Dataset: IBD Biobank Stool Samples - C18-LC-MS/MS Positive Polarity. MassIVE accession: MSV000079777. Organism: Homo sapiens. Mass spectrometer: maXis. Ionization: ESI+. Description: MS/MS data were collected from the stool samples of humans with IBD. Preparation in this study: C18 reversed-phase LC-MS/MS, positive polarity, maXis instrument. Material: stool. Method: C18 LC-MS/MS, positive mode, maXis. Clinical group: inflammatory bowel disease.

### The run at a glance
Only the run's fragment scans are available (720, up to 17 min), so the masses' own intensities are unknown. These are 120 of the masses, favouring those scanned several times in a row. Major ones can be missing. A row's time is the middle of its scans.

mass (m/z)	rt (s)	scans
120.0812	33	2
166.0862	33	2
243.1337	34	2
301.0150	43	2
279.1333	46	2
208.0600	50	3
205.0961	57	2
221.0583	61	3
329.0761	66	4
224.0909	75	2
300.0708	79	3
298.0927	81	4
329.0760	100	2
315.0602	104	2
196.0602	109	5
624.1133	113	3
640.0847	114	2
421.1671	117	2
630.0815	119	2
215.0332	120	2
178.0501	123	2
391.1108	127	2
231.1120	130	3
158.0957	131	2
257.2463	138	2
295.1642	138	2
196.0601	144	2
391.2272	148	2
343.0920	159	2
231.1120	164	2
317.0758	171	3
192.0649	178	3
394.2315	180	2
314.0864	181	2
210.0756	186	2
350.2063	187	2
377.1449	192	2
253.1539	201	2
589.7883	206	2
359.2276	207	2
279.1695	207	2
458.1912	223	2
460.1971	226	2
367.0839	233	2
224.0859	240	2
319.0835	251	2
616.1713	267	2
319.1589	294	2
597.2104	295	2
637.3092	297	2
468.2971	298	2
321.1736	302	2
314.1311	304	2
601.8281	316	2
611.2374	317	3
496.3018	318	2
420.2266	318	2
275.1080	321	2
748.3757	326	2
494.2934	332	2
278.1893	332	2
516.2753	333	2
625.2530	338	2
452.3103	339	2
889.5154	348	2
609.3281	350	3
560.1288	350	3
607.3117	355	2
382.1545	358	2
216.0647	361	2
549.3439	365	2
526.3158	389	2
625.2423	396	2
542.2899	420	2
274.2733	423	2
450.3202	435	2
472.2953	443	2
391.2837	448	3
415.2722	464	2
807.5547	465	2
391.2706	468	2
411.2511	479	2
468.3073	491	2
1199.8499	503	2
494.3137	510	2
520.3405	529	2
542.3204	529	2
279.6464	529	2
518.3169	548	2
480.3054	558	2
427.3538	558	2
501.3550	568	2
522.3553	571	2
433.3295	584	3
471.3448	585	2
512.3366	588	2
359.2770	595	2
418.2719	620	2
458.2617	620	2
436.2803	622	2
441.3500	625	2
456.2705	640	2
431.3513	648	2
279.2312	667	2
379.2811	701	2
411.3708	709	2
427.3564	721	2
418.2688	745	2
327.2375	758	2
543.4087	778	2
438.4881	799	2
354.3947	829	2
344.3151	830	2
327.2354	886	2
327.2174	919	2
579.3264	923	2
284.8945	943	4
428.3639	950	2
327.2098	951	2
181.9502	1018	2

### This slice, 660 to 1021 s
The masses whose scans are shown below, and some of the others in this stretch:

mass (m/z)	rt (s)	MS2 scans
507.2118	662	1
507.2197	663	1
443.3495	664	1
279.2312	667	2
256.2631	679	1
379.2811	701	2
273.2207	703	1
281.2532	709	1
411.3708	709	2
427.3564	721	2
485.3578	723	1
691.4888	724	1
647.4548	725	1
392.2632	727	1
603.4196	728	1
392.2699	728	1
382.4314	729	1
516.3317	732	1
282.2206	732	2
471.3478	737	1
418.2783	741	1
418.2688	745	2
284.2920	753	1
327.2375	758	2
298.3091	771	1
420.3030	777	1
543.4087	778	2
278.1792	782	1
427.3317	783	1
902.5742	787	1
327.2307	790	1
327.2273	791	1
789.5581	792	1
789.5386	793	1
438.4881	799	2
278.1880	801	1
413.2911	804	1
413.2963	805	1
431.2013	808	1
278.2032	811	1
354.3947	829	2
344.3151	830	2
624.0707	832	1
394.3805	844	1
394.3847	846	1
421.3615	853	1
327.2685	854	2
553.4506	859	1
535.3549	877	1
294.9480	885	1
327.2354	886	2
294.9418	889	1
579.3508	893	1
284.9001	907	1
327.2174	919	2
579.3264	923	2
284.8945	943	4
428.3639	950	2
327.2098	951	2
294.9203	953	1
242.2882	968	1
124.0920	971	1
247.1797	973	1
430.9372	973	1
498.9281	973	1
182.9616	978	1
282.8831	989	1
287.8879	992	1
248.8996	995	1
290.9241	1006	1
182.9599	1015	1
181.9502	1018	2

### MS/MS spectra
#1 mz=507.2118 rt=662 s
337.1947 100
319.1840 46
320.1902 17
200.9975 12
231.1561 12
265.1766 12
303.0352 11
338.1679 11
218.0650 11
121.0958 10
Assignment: Fragment formulas: 337.1947 C26H25+, 218.0650 C8H12NO6+, 121.0958 C4H13N2O2+. Tentative composition C28H31N2O7+.

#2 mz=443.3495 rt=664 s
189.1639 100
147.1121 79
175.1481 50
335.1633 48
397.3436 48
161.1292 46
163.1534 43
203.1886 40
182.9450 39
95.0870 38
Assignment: Formula candidates: C24H47N2O5+ 0.14. Mass differences fit CH2O2 to 397.3436. Low-mass fragments fit 163.1534 C6H19N4O+.

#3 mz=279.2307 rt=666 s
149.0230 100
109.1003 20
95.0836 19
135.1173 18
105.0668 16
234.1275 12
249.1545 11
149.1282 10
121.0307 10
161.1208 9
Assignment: Tentative composition C18H31O2+. Much of the strong signal is not assigned to this ion.

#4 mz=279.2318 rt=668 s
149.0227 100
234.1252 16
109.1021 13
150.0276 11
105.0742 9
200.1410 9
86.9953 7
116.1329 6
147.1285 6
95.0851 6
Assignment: Tentative composition C18H31O2+. Much of the strong signal is not assigned to this ion.

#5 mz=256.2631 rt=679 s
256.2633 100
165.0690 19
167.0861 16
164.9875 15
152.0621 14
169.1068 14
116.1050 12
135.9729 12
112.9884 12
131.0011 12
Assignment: Ion C16H34NO+, likely [M+H]+ of C16H33NO; structure open. Much of the strong signal is not assigned to this ion.

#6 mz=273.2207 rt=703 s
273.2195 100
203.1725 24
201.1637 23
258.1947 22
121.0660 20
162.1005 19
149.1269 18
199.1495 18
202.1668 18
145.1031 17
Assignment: Composition C19H29O+; not identified further. Much of the strong signal is not assigned to this ion.

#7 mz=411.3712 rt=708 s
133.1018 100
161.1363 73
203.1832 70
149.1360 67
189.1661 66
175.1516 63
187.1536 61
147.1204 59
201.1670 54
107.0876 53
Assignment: Low-mass fragments fit 133.1018 C10H13+.

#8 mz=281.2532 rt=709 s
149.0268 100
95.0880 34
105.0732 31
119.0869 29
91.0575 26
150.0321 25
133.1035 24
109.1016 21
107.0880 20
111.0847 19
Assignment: No annotation.

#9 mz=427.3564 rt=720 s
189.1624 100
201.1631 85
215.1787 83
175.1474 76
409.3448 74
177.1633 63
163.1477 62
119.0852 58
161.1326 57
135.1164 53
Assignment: Peaks explained: 409.3448 C29H45O+, 215.1787 C16H23+, 201.1631 C15H21+, 189.1624 C14H21+, 177.1633 C13H21+, 175.1474 C13H19+. Composition C29H47O2+; not identified further.

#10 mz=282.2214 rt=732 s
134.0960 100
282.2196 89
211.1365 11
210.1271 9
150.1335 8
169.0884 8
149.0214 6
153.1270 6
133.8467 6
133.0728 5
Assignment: Assigned product ions: 210.1271 C15H16N+, 134.0960 C9H12N+. [M+H]+ of C20H27N; a weak lead is DBDPA, CC(C)(C)c1ccc(Nc2ccc(C(C)(C)C)cc2)cc1 or something close to it.
Ranked candidates for C20H27N [M+H]+:
- DBDPA, CC(C)(C)c1ccc(Nc2ccc(C(C)(C)C)cc2)cc1 (45%)
- N-phenyl-4-(2,4,4-trimethylpentan-2-yl)aniline, CC(C)(C)CC(C)(C)c1ccc(Nc2ccccc2)cc1 (3%)
- other (52%)

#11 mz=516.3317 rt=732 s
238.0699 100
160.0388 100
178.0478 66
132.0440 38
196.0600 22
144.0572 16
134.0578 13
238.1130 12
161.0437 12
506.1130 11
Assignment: Formula candidates: C27H50NO6S+ 0.09.

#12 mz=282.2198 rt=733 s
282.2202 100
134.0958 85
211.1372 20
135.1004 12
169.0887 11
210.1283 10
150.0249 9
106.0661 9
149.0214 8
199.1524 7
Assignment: [M+H]+ of C20H27N; a weak lead is DBDPA, CC(C)(C)c1ccc(Nc2ccc(C(C)(C)C)cc2)cc1 or something close to it. This scan alone may not settle the call.
Ranked candidates for C20H27N [M+H]+:
- DBDPA, CC(C)(C)c1ccc(Nc2ccc(C(C)(C)C)cc2)cc1 (42%)
- N-phenyl-4-(2,4,4-trimethylpentan-2-yl)aniline, CC(C)(C)CC(C)(C)c1ccc(Nc2ccccc2)cc1 (19%)
- other (39%)

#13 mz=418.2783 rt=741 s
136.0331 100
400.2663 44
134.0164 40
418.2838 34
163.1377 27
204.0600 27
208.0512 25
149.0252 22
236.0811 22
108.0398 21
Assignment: Mass differences fit H2O to 400.2663.

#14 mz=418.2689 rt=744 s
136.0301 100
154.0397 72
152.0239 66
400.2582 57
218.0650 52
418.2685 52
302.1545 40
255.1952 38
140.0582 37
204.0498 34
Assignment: Mass differences fit H2O to 400.2582.

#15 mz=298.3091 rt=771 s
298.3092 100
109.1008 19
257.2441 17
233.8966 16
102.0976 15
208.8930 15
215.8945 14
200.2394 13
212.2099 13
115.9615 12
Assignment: Tentative composition C19H40NO+. Much of the strong signal is not assigned to this ion.

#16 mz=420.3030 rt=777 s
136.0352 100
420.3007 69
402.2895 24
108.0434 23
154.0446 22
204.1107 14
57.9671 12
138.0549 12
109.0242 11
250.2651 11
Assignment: Mass differences fit H2O to 402.2895.

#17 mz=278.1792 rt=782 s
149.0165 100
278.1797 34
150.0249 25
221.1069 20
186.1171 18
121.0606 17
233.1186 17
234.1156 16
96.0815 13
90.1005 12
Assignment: Not annotated.

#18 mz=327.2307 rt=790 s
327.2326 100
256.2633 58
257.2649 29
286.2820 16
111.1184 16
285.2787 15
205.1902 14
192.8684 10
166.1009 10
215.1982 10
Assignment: No confident match or formula.

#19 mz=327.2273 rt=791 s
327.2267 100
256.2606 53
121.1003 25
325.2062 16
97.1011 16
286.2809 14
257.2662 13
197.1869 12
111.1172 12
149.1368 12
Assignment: Low-mass fragments fit 121.1003 C9H13+, 111.1172 C8H15+, 97.1011 C7H13+.

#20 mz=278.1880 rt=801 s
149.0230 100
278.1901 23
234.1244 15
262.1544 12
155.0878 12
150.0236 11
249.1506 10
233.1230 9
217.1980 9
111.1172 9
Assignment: Low-mass fragments fit 111.1172 C8H15+.

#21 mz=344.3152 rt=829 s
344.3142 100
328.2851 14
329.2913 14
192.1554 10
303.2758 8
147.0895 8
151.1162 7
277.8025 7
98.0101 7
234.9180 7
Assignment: Tentative composition C20H42NO3+.

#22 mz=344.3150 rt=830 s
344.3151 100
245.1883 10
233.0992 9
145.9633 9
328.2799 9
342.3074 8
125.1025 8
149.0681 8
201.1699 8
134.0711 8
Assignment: Tentative composition C20H42NO3+.

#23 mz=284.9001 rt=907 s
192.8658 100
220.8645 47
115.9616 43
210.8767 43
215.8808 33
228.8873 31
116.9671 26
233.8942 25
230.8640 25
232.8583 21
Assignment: Likely inorganic or metal-containing ion.

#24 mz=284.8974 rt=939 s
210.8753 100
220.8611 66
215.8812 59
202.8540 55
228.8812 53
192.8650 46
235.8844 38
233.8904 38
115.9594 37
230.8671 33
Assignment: Likely inorganic or metal-containing ion.

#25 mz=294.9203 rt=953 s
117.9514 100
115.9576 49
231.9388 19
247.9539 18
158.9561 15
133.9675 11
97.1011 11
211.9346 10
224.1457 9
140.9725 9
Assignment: Likely inorganic or metal-containing ion. This scan alone may not settle the call.

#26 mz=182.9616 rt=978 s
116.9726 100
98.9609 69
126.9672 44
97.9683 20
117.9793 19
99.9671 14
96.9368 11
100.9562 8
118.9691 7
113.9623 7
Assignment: Likely inorganic or metal-containing ion.

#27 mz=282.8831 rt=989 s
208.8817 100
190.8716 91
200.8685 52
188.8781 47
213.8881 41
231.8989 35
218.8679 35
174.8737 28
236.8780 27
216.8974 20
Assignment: Likely inorganic or metal-containing ion.

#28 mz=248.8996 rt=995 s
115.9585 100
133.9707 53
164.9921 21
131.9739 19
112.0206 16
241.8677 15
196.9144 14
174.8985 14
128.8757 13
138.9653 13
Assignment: Likely inorganic or metal-containing ion. This scan alone may not settle the call.

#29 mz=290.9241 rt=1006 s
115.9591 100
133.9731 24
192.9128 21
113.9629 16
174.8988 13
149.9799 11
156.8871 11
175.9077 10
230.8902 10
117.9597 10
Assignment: Likely inorganic or metal-containing ion.

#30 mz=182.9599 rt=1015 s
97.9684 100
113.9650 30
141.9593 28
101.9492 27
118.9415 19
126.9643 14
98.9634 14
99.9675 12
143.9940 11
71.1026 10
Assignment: Likely inorganic or metal-containing ion.

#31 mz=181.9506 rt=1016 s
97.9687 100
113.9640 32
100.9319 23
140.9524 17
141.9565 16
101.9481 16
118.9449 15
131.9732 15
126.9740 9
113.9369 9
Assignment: Likely inorganic or metal-containing ion.

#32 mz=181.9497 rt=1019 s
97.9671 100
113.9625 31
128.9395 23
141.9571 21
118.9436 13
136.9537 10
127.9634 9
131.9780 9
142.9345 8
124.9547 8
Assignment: Likely inorganic or metal-containing ion.

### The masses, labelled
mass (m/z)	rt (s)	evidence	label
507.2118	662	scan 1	tentatively C28H31N2O7+
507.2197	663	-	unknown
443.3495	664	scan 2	unknown
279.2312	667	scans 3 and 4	tentatively C18H31O2+ (the spectrum may be mixed)
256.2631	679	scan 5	probably C16H33NO [M+H]+ (the spectrum may be mixed)
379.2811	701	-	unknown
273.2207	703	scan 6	probably C19H29O+ (the spectrum may be mixed)
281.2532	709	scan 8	unknown
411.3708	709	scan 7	unknown
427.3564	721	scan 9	C29H47O2+
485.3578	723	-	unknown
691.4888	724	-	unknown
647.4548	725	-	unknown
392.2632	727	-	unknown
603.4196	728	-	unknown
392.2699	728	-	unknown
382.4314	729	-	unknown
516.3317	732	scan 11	unknown
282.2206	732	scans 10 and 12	tentatively DBDPA or an isomer, C20H27N [M+H]+, usually a lab contaminant
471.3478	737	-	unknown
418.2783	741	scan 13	unknown
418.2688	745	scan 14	unknown
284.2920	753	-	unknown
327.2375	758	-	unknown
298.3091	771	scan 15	tentatively C19H40NO+ (the spectrum may be mixed)
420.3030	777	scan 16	unknown
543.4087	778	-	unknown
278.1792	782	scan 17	unknown
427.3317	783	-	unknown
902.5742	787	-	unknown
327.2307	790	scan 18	unknown
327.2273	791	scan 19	unknown
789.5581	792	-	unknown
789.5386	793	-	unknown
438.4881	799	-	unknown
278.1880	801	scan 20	unknown
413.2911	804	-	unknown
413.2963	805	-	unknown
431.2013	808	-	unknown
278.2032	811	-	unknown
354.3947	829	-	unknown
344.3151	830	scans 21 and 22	tentatively C20H42NO3+
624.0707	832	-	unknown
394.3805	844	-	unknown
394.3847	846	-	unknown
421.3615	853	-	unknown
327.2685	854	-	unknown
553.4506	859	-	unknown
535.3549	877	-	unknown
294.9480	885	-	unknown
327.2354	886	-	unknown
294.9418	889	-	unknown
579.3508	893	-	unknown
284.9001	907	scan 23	probably an inorganic or metal-containing ion
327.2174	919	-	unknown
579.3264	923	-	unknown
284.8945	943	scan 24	probably an inorganic or metal-containing ion
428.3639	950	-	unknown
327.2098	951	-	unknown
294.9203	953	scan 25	probably an inorganic or metal-containing ion
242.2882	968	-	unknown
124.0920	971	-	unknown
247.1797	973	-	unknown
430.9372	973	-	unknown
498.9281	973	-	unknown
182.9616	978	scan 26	probably an inorganic or metal-containing ion
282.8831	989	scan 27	probably an inorganic or metal-containing ion
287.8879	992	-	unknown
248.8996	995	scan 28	probably an inorganic or metal-containing ion
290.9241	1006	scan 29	probably an inorganic or metal-containing ion
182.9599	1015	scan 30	probably an inorganic or metal-containing ion
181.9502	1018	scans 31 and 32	probably an inorganic or metal-containing ion